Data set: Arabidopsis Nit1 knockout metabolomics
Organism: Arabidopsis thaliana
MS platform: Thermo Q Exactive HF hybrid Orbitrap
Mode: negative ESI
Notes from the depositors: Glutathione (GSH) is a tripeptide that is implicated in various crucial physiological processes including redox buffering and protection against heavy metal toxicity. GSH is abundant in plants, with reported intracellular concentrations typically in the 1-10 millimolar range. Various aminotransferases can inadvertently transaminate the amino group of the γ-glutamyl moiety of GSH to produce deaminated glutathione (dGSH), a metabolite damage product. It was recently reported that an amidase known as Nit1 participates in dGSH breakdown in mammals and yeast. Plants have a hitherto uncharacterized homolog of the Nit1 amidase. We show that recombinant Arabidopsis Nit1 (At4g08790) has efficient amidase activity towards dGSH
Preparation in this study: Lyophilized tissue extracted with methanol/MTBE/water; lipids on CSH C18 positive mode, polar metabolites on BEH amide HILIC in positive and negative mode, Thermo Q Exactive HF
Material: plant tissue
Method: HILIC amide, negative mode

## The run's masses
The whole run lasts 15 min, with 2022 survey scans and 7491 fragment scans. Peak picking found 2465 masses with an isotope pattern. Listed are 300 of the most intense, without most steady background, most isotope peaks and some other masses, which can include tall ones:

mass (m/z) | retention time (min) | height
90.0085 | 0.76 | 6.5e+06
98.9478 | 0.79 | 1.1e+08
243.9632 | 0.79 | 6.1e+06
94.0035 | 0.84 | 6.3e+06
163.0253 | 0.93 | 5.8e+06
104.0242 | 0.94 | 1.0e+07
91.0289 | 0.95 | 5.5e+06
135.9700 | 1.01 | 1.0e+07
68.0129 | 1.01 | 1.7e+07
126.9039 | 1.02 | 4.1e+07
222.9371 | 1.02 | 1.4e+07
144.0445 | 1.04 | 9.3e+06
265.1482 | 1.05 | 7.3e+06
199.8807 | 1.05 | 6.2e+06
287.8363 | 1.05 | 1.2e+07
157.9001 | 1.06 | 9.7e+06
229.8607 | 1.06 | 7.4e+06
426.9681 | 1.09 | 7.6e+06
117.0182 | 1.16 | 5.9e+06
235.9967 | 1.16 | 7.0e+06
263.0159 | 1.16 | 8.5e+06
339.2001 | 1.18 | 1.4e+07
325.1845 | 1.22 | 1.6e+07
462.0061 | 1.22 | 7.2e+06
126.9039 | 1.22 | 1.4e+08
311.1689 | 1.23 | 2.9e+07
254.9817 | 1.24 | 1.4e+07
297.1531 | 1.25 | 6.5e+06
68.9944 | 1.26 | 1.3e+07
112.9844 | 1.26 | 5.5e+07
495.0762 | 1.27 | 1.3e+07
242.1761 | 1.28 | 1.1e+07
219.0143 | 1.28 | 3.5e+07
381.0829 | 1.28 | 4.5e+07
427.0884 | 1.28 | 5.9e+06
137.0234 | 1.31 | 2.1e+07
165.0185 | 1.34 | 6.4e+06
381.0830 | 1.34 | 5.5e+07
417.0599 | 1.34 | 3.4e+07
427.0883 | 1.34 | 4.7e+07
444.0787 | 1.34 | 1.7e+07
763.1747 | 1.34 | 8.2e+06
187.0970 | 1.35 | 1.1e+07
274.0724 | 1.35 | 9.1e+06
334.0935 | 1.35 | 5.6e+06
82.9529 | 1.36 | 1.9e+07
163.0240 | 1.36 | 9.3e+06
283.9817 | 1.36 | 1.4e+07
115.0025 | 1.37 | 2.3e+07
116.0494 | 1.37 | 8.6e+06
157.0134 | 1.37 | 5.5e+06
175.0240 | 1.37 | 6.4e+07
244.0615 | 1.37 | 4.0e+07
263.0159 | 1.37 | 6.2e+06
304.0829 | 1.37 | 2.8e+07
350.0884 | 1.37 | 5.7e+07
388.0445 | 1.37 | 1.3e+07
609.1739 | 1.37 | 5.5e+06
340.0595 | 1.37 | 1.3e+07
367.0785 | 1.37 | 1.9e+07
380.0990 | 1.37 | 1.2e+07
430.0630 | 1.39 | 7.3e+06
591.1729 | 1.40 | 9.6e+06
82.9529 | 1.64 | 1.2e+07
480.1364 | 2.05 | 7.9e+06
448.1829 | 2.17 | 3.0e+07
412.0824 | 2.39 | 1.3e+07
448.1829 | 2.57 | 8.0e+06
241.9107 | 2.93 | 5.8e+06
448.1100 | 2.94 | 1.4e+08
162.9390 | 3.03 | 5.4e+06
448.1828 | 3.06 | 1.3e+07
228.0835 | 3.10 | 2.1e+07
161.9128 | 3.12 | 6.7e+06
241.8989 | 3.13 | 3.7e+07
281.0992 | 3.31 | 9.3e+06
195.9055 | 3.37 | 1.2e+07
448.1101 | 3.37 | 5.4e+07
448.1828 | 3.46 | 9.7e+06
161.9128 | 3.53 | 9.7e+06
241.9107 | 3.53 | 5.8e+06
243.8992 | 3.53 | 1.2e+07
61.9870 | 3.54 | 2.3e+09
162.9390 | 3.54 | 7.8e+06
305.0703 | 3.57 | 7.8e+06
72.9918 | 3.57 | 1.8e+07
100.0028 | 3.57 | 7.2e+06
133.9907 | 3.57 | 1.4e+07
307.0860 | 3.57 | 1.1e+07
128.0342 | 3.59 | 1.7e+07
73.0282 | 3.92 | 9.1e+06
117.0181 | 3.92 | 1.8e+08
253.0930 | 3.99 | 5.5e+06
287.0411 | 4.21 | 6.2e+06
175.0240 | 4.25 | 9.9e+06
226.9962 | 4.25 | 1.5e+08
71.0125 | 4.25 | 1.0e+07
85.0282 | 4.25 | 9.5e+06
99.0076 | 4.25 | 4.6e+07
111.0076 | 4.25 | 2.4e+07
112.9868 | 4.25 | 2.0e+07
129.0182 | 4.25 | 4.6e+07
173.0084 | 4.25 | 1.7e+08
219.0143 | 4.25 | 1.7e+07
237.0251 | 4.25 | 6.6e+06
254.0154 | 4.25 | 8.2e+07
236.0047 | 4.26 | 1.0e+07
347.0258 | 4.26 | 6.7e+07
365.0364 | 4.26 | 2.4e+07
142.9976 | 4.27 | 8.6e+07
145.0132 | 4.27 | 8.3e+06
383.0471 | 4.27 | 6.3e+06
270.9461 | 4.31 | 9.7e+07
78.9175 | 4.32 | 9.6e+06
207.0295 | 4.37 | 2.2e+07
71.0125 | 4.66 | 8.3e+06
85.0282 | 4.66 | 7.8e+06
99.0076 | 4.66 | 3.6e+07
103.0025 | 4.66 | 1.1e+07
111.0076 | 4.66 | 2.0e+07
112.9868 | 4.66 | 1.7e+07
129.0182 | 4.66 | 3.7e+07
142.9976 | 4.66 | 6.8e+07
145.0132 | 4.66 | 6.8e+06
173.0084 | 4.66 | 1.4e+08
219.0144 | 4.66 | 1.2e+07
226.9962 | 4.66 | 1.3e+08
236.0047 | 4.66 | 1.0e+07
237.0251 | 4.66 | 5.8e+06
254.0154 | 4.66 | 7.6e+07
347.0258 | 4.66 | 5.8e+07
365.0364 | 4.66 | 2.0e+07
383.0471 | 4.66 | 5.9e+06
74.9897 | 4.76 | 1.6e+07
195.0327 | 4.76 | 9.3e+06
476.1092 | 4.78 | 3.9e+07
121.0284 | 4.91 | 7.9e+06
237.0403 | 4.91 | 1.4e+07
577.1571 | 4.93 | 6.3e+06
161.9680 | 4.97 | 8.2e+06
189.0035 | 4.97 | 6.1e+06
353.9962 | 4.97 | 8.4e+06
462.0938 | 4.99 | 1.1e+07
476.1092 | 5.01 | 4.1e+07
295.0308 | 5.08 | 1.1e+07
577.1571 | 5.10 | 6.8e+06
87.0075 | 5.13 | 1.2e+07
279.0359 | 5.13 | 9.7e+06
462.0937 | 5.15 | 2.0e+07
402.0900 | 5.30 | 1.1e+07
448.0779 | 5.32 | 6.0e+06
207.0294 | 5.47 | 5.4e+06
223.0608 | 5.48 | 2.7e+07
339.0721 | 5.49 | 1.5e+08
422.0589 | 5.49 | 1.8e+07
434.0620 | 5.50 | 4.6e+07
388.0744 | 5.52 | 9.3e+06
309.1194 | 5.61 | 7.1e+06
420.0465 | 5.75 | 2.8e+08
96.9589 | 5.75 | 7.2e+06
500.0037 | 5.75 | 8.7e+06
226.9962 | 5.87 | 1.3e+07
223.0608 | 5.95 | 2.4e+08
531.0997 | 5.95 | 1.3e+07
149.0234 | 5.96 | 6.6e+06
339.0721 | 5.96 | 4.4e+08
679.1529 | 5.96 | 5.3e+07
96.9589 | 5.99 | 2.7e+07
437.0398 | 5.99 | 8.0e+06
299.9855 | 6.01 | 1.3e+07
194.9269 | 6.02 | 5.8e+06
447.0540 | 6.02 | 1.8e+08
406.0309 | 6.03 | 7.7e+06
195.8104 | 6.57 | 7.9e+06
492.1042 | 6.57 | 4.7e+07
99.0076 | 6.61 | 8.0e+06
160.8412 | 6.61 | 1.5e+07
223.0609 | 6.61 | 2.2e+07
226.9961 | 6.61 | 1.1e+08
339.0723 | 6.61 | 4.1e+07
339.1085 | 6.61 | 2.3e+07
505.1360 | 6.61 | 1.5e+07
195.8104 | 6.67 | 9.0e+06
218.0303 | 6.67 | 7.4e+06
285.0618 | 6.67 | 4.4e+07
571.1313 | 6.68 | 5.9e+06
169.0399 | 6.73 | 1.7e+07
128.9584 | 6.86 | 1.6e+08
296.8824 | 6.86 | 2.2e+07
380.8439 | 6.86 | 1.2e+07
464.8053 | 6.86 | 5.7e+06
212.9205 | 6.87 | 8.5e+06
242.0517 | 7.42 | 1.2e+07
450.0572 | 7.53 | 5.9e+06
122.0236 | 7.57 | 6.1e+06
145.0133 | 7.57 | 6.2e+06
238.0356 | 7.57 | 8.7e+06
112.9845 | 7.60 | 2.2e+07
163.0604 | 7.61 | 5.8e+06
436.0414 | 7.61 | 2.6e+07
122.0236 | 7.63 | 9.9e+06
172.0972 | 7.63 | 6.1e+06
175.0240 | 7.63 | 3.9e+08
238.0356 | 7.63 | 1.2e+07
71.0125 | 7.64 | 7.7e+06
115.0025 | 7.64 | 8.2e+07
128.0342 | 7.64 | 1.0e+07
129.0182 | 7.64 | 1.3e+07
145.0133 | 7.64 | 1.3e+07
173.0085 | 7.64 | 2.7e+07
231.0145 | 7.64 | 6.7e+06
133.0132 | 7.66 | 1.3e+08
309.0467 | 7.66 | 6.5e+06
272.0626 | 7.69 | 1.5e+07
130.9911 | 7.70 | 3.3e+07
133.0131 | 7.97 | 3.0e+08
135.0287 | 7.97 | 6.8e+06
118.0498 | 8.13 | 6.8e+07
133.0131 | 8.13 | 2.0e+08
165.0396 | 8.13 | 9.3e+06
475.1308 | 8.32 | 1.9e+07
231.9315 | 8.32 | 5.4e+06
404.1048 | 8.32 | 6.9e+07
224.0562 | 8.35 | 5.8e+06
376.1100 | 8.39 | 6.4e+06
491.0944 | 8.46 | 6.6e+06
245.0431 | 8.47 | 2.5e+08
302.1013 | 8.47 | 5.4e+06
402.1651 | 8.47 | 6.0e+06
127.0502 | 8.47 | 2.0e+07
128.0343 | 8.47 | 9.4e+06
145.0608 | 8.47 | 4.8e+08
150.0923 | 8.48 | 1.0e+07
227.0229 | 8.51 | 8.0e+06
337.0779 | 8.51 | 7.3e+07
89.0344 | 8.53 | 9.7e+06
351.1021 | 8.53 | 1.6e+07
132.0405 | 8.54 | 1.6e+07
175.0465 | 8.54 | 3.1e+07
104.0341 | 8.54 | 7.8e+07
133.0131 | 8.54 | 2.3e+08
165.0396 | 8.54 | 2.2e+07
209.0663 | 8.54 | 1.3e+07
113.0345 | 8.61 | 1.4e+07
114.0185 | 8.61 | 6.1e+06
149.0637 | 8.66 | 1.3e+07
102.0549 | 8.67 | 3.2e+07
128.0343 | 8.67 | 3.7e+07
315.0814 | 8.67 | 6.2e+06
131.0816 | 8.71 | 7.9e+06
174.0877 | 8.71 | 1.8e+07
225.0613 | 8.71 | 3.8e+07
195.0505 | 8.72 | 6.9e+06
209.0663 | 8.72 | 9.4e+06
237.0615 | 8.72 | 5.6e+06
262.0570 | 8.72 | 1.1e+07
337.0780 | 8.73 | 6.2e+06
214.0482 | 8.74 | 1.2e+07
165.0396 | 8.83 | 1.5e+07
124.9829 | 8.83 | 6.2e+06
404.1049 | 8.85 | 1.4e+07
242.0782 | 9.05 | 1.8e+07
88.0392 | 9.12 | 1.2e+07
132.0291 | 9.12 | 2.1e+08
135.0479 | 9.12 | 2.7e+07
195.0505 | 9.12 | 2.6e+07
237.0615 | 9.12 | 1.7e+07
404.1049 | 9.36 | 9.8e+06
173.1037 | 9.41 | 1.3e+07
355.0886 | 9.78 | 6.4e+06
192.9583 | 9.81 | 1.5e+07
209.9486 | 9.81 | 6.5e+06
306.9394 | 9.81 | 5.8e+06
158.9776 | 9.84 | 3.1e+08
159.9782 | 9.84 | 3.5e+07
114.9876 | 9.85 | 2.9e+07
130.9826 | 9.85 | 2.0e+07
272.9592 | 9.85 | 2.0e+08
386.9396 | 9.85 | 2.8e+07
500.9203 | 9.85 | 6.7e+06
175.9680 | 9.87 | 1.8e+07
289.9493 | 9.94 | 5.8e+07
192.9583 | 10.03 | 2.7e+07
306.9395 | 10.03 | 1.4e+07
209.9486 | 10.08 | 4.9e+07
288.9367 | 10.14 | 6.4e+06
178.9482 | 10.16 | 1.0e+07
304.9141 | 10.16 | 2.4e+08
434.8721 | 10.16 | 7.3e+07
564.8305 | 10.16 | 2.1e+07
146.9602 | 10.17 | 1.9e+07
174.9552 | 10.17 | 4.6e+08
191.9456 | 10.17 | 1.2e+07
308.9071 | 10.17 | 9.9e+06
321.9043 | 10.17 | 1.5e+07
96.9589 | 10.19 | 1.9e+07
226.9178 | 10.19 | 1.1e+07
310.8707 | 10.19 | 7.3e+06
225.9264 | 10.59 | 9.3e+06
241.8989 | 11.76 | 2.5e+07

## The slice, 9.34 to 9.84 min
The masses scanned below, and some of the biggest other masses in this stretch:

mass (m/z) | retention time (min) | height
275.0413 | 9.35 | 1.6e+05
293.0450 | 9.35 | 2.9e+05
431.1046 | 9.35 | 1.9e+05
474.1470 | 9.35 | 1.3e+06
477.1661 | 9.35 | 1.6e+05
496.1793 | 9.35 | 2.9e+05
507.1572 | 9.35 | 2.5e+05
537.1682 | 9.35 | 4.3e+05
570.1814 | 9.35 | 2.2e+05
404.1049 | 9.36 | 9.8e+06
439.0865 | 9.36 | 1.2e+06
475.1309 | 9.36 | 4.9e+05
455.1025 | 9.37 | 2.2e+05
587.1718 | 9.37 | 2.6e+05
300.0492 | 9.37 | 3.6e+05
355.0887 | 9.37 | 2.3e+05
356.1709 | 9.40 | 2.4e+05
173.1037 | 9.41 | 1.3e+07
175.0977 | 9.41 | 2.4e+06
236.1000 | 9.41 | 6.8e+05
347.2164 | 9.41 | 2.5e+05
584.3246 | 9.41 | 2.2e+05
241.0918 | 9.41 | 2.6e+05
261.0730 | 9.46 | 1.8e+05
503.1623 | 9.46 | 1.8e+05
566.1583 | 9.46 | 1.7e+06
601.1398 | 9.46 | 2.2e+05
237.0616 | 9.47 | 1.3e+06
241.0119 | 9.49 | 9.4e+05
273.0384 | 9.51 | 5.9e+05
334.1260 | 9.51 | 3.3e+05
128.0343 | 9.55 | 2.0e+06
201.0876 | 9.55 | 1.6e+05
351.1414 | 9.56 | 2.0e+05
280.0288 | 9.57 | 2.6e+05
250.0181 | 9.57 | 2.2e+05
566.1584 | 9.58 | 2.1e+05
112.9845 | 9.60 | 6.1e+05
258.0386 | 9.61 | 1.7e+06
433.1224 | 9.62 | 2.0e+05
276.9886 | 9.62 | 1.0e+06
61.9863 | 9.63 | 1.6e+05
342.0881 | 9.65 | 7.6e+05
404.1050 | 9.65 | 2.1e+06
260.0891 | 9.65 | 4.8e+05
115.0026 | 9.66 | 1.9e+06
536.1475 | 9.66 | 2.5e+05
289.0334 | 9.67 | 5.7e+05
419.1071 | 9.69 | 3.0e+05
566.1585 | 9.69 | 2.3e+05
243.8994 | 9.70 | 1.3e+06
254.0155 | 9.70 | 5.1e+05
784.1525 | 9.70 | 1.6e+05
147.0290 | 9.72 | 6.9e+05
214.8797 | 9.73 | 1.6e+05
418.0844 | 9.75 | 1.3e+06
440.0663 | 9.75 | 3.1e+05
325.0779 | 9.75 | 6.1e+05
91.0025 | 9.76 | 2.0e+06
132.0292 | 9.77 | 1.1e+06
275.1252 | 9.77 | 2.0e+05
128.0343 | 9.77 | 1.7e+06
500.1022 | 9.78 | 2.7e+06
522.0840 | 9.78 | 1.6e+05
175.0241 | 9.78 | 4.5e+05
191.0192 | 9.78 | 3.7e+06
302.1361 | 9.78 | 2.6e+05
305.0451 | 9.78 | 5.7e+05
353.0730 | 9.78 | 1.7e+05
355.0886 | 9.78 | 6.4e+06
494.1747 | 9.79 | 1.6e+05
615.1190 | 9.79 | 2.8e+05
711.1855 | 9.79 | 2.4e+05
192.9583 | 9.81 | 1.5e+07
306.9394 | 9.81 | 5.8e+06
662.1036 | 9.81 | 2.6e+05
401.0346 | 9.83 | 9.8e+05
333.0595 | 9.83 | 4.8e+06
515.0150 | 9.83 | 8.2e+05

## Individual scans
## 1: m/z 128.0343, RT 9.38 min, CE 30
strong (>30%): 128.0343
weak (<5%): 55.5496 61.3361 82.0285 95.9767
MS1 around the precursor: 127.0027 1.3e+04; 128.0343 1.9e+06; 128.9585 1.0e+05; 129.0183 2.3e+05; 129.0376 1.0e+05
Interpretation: Losses from the precursor: CH2O2 to 82.0285. Ion formula C5H6NO3-; adduct and structure open. A better scan would help confirm this.

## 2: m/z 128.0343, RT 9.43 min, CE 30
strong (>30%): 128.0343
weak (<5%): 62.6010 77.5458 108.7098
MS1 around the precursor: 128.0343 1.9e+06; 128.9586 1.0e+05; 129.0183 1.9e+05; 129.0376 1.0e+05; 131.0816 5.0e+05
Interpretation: Ion formula probably C5H6NO3-. A better scan would help confirm this.

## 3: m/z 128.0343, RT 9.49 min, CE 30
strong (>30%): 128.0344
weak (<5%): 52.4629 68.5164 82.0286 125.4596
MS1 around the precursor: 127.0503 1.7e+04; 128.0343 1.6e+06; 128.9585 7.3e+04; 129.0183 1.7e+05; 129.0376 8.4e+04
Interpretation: Losses from the precursor: CH2O2 to 82.0286. Ion formula probably C5H6NO3-. A better scan would help confirm this.

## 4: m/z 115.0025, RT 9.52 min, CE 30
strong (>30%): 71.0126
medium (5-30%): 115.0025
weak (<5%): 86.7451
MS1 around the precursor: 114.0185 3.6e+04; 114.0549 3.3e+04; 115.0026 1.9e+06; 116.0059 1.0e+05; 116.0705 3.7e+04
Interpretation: Losses from the precursor: CO2 to 71.0126. Likely formula C4H4O4 ([M-H]-, ion C4H3O4-). A better scan would help confirm this. Confidence 0.78.
Structure candidates for C4H4O4 [M-H]-, most likely first:
  33% Fumaric acid, O=C(O)C=CC(=O)O
  3% 3-hydroxy-4-oxobut-2-enoic acid, O=CC(O)=CC(=O)O
  64% not listed

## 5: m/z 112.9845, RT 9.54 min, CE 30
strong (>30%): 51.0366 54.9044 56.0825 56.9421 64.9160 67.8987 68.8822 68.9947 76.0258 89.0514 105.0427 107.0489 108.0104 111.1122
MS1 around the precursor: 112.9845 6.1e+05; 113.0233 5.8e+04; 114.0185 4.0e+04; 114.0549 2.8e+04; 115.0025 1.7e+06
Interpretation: Losses from the precursor: CO2 to 68.9947. Ion formula probably C2F3O2-. A better scan would help confirm this. Some main peaks are unassigned, so the spectrum may be mixed.

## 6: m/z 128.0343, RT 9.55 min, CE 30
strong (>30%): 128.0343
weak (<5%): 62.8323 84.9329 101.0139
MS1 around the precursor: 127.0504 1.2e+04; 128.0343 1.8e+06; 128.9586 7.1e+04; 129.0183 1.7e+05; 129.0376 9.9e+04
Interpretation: Ion formula probably C5H6NO3-. A better scan would help confirm this.

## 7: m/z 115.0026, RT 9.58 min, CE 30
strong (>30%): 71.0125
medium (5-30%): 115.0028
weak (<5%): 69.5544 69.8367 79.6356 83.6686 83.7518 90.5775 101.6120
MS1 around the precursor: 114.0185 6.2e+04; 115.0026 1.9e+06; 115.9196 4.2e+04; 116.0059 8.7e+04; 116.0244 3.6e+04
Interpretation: Losses from the precursor: CO2 to 71.0125. Likely formula C4H4O4 ([M-H]-, ion C4H3O4-). A better scan would help confirm this. Confidence 0.71.
Structure candidates for C4H4O4 [M-H]-, most likely first:
  27% Fumaric acid, O=C(O)C=CC(=O)O
  73% not listed

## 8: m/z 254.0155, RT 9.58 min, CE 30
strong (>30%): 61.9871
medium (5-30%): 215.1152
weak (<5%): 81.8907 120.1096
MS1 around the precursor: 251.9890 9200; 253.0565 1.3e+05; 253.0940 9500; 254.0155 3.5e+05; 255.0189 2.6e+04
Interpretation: Reads as inorganic or metal-containing ion. Confidence 0.65.

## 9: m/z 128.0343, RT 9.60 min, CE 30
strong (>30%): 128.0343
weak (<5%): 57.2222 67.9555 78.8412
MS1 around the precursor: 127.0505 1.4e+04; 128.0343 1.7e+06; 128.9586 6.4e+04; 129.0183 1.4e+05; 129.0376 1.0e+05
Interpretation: Ion formula probably C5H6NO3-. A better scan would help confirm this.

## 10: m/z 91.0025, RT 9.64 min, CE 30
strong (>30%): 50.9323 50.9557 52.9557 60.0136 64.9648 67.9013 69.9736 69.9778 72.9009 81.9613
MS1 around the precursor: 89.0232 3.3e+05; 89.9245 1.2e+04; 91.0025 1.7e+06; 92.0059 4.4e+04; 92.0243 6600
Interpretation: Reads as inorganic or metal-containing ion. Confidence 0.65.

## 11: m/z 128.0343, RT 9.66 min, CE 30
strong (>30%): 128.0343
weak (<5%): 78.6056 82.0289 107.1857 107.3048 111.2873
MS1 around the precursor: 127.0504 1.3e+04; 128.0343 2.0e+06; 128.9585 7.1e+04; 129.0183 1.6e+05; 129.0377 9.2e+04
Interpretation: Losses from the precursor: CH2O2 to 82.0289. Ion formula probably C5H6NO3-. A better scan would help confirm this.

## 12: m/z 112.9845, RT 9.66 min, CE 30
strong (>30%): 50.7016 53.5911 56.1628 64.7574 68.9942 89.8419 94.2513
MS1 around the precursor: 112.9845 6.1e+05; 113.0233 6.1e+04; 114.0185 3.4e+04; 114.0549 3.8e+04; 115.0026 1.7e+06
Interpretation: Losses from the precursor: CO2 to 68.9942. Ion formula C2F3O2-; adduct and structure open. A better scan would help confirm this. Some main peaks are unassigned, so the spectrum may be mixed.

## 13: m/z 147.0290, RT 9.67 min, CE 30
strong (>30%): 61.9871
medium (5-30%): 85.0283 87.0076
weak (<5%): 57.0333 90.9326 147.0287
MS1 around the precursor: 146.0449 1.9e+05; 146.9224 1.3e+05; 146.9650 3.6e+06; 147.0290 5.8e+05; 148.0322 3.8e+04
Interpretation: Fragment formulas: 87.0076 C3H3O3-, 85.0283 C4H5O2-. Ion formula C5H7O5-; adduct and structure open. Some main peaks are unassigned, so the spectrum may be mixed. The spectrum may be mixed.

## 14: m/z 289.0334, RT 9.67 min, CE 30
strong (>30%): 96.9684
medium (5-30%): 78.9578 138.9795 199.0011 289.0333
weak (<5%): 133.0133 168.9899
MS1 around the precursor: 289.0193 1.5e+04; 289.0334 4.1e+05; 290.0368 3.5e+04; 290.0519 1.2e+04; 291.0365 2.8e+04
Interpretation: Fragment formulas: 96.9684 H2O4P-, 78.9578 O3P-. Likely formula C7H15O10P ([M-H]-, ion C7H14O10P-). Confidence 0.98. Likely class: Organooxygen compounds.
Structure candidates for C7H15O10P [M-H]-, most likely first:
  11% O=CC(O)C(O)C(O)C(O)C(O)COP(=O)(O)O
  6% O=P(O)(O)OCC1OC(O)(CO)C(O)C(O)C1O
  83% not listed

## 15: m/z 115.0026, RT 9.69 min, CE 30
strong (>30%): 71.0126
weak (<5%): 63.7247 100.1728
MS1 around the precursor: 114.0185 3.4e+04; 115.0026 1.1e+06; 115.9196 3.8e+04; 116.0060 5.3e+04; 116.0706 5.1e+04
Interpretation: Losses from the precursor: CO2 to 71.0126. Likely formula C4H4O4 ([M-H]-, ion C4H3O4-). A better scan would help confirm this. Confidence 0.74.
Structure candidates for C4H4O4 [M-H]-, most likely first:
  28% Fumaric acid, O=C(O)C=CC(=O)O
  3% 3-hydroxy-4-oxobut-2-enoic acid, O=CC(O)=CC(=O)O
  69% not listed

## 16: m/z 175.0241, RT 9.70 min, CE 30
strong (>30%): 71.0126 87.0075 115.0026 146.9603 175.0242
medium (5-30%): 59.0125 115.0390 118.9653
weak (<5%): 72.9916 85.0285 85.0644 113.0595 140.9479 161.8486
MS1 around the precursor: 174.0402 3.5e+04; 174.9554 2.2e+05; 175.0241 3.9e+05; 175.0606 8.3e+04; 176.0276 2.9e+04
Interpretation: Losses from the precursor: C2H4O2 to 115.0026. Assigned ions: 115.0026 C4H3O4-, 71.0126 C3H3O2-. Ion formula C6H7O6-; adduct and structure open. Confidence 1.00.

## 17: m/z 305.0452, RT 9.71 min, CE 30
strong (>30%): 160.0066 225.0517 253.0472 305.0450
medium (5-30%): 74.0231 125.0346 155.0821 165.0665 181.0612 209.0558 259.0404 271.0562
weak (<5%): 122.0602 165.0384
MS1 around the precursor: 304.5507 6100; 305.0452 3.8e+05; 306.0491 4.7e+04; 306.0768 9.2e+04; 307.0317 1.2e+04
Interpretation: Losses from the precursor: H2S to 271.0562. Fragment formulas: 271.0562 C10H11N2O7-, 209.0558 C9H9N2O4-, 181.0612 C8H9N2O3-, 165.0665 C8H9N2O2-, 160.0066 C5H6NO3S-, 125.0346 C5H5N2O2-. Ion formula probably C10H13N2O7S-.

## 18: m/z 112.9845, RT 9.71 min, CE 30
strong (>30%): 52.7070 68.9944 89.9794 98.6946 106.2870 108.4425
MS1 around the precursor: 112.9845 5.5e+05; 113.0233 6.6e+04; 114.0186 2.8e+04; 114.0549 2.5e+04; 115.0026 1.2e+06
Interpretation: Losses from the precursor: CO2 to 68.9944. Ion formula C2F3O2-; adduct and structure open. A better scan would help confirm this. Some main peaks are unassigned, so the spectrum may be mixed.

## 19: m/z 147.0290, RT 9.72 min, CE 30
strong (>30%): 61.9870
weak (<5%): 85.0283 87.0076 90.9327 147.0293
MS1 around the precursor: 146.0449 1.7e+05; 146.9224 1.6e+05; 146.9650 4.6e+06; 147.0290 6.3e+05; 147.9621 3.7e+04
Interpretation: Ion formula probably C5H7O5-. Another ion of the same compound would help confirm this. Some main peaks are unassigned, so the spectrum may be mixed. The spectrum may be mixed.

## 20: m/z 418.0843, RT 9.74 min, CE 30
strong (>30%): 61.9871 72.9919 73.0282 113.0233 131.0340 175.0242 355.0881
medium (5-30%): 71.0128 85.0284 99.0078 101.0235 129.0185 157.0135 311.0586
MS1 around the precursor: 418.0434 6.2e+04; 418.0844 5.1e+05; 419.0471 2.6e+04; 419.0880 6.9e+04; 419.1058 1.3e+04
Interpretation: Candidate ion formulas, none certain: C12H20NO15- 0.56. Assuming C12H20NO15-: assigned product ions: 175.0242 C6H7O6-, 131.0340 C5H7O4-.

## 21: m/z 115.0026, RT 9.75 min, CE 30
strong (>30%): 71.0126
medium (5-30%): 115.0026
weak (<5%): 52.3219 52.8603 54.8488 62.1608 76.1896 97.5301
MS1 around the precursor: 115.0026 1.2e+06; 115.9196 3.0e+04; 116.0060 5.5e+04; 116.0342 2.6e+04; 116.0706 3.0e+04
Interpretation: Losses from the precursor: CO2 to 71.0126. Likely formula C4H4O4 ([M-H]-, ion C4H3O4-). A better scan would help confirm this. Confidence 0.74.
Structure candidates for C4H4O4 [M-H]-, most likely first:
  28% Fumaric acid, O=C(O)C=CC(=O)O
  3% 3-hydroxy-4-oxobut-2-enoic acid, O=CC(O)=CC(=O)O
  69% not listed

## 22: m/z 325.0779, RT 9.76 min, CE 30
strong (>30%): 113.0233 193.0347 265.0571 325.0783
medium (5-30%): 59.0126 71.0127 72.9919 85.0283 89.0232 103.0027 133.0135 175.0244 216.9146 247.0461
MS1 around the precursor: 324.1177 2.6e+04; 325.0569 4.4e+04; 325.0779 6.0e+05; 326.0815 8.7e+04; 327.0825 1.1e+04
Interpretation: Losses from the precursor: C5H8O4 to 193.0347. Candidate ion formulas, none certain: C12H13N4O7- 0.31.

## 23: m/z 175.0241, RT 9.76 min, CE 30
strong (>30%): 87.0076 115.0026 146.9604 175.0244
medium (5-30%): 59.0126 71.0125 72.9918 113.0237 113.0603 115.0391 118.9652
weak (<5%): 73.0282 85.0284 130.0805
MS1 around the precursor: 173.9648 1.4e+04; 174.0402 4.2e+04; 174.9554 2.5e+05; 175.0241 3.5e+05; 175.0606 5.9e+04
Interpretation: Losses from the precursor: C2H4O2 to 115.0026. Fragment formulas: 115.0026 C4H3O4-, 87.0076 C3H3O3-, 71.0125 C3H3O2-, 59.0126 C2H3O2-. Ion formula C6H7O6-; adduct and structure open. Confidence 1.00.

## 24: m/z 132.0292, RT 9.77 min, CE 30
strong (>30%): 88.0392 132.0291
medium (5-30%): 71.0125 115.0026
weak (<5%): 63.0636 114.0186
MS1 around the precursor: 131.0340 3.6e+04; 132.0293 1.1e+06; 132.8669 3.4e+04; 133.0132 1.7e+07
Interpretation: Losses from the precursor: NH3 to 115.0026, CO2 to 88.0392. Peaks explained: 115.0026 C4H3O4-, 114.0186 C4H4NO3-, 88.0392 C3H6NO2-, 71.0125 C3H3O2-. [M-H]- of C4H7NO4; best candidate, uncertain: Aspartic acid, NC(CC(=O)O)C(=O)O. Confidence 0.55.
Structure candidates for C4H7NO4 [M-H]-, most likely first:
  55% Aspartic acid, NC(CC(=O)O)C(=O)O
  45% not listed

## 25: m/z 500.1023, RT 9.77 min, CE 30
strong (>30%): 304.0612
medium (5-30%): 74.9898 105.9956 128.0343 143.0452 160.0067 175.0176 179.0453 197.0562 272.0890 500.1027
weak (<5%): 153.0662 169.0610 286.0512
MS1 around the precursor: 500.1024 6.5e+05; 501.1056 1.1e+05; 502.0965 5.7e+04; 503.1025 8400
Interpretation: Likely formula C16H27N3O11S2 ([M-H]-, ion C16H26N3O11S2-). Confidence 0.91.
Structure candidates for C16H27N3O11S2 [M-H]-, most likely first:
  23% NC(CCC(=O)NC(CSSC1OC(CO)C(O)C(O)C1O)C(=O)NCC(=O)O)C(=O)O (in silico)
  77% not listed

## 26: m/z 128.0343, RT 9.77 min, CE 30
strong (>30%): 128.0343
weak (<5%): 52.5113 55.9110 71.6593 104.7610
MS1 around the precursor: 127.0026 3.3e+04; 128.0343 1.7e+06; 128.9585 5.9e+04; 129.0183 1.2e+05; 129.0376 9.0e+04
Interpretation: Ion formula probably C5H6NO3-. A better scan would help confirm this.

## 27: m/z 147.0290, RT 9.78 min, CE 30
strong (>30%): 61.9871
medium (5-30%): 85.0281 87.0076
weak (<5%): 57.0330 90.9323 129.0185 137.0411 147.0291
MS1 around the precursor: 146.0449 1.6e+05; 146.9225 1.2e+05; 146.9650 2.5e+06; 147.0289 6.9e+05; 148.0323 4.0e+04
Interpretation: Fragment formulas: 87.0076 C3H3O3-, 85.0281 C4H5O2-. Ion formula C5H7O5-; adduct and structure open. Some main peaks are unassigned, so the spectrum may be mixed. The spectrum may be mixed.

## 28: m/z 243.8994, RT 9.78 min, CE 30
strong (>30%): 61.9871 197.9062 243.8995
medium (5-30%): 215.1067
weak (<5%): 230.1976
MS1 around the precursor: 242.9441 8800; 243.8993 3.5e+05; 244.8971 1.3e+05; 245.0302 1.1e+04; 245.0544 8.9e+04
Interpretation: Reads as inorganic or metal-containing ion. Confidence 0.65.

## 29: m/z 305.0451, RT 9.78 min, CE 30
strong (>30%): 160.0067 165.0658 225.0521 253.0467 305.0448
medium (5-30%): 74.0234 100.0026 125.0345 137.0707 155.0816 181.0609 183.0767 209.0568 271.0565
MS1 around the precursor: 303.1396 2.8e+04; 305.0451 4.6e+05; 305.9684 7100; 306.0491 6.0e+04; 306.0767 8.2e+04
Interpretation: Assigned ions: 181.0609 C8H9N2O3-, 165.0658 C8H9N2O2-, 160.0067 C5H6NO3S-, 155.0816 C7H11N2O2-, 137.0707 C7H9N2O-, 125.0345 C5H5N2O2-. Ion formula probably C10H13N2O7S-. Confidence 0.81.

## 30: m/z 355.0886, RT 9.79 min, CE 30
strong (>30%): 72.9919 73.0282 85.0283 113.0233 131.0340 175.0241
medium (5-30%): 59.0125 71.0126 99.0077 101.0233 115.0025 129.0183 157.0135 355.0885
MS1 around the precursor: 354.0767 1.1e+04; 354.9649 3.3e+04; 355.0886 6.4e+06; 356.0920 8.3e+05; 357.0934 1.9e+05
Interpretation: Peaks explained: 175.0241 C6H7O6-, 131.0340 C5H7O4-, 113.0233 C5H5O3-, 85.0283 C4H5O2-, 73.0282 C3H5O2-, 72.9919 C2HO3-. Likely formula C12H20O12 ([M-H]-, ion C12H19O12-). Confidence 0.99.

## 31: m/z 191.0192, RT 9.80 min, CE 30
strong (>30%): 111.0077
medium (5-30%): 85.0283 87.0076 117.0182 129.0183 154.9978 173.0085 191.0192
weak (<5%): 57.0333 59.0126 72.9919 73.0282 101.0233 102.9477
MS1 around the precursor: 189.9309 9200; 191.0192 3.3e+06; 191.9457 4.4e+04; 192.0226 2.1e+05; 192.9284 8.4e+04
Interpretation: Assigned product ions: 111.0077 C5H3O3-, 85.0283 C4H5O2-. Putatively Citric acid (C6H8O7, [M-H]-): O=C(O)CC(O)(CC(=O)O)C(=O)O The spectrum does not separate it from Isocitric acid (O=C(O)CC(C(=O)O)C(O)C(=O)O).

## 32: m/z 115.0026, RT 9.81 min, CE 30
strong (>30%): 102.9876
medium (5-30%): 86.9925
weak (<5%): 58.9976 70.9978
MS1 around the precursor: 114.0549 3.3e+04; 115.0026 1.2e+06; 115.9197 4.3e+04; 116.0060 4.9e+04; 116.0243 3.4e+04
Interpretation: Ion formula probably C4H3O4-. A better scan would help confirm this. Some main peaks are unassigned, so the spectrum may be mixed.

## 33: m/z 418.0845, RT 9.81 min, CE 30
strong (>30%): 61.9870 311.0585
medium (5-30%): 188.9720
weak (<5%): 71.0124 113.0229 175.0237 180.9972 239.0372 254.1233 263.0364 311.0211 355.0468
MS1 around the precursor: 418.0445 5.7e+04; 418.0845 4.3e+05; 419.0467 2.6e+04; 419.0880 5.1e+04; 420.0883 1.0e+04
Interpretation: Candidate ion formulas, none certain: C16H20NO10S- 0.09.

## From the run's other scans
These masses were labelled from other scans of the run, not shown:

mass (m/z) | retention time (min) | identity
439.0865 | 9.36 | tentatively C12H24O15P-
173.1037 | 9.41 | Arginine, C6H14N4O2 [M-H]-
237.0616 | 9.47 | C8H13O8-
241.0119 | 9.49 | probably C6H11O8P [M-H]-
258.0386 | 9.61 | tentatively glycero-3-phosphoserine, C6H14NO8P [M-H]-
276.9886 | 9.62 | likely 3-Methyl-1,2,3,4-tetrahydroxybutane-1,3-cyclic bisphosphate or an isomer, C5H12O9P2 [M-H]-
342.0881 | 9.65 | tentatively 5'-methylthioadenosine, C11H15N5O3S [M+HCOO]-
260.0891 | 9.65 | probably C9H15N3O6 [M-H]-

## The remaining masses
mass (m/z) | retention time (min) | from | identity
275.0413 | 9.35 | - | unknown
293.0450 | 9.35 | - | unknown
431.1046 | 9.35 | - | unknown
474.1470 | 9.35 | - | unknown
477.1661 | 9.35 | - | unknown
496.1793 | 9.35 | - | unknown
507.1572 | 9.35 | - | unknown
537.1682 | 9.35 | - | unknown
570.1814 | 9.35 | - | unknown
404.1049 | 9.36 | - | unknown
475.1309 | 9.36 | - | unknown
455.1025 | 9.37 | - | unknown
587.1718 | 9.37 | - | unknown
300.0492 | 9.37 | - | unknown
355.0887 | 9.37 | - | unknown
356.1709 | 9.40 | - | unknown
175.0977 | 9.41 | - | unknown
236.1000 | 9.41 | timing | probably [M+NO3]- of the molecule that gives 173.1037 (Arginine)
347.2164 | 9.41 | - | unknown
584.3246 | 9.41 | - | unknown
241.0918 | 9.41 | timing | probably [M-H+HCOONa]- of the molecule that gives 173.1037 (Arginine)
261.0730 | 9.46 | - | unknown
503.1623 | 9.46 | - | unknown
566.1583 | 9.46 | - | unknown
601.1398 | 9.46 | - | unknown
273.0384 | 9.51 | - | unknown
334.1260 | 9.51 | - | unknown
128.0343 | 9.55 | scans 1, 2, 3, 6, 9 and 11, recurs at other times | probably C5H6NO3- (perhaps background, or a peak's tail)
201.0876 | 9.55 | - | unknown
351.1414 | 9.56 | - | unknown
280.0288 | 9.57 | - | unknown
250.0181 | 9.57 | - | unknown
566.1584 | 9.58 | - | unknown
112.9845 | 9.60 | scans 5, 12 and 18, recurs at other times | tentatively C2F3O2- (the spectrum may be mixed) (perhaps background, or a peak's tail)
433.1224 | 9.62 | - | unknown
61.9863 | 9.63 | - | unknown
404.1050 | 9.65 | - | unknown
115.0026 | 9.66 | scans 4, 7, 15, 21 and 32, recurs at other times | probably C4H4O4 [M-H]- (perhaps background, or a peak's tail)
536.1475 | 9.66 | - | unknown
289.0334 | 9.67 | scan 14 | probably C7H15O10P [M-H]-
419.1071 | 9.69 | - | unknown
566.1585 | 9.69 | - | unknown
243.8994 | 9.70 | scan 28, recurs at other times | probably an inorganic or metal-containing ion (perhaps background, or a peak's tail)
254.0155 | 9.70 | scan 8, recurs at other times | probably an inorganic or metal-containing ion (perhaps background, or a peak's tail)
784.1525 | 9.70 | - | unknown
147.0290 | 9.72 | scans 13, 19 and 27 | probably C5H7O5- (the spectrum may be mixed)
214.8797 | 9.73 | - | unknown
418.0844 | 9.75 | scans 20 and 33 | unknown
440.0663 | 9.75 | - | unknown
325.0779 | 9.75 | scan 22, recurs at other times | unknown (perhaps background, or a peak's tail)
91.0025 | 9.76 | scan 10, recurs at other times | probably an inorganic or metal-containing ion (perhaps background, or a peak's tail)
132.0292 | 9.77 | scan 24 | tentatively Aspartic acid, C4H7NO4 [M-H]-
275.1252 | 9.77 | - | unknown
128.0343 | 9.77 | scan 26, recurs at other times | tentatively C5H6NO3- (perhaps background, or a peak's tail)
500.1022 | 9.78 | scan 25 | probably C16H27N3O11S2 [M-H]-
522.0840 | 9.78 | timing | probably [M+Na-2H]- of the molecule that gives 500.1022 (C16H27N3O11S2)
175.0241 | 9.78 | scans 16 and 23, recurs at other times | C6H7O6- (perhaps background, or a peak's tail)
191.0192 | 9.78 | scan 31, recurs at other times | putatively Citric acid or an isomer, C6H8O7 [M-H]- (perhaps background, or a peak's tail)
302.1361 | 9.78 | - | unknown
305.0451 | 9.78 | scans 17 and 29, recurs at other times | tentatively C10H13N2O7S- (perhaps background, or a peak's tail)
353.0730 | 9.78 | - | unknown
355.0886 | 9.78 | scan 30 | probably C12H20O12 [M-H]-
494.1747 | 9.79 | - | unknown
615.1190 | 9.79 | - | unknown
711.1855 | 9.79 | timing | probably [2M-H]- of the molecule that gives 355.0886 (C12H20O12)
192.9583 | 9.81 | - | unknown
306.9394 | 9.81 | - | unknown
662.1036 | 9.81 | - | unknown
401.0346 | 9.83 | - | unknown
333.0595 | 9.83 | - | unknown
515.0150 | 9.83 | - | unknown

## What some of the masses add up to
- At 9.41 min, 3 masses probably come from one molecule, Arginine (C6H14N4O2): 173.1037 [M-H]-, 236.1000 [M+NO3]- and 241.0918 [M-H+HCOONa]-.
- At 9.78 min, 2 masses probably come from one molecule, C16H27N3O11S2: 500.1022 [M-H]- and 522.0840 [M+Na-2H]-.
- At 9.78 min, 2 masses probably come from one molecule, C12H20O12: 355.0886 [M-H]- and 711.1855 [2M-H]-.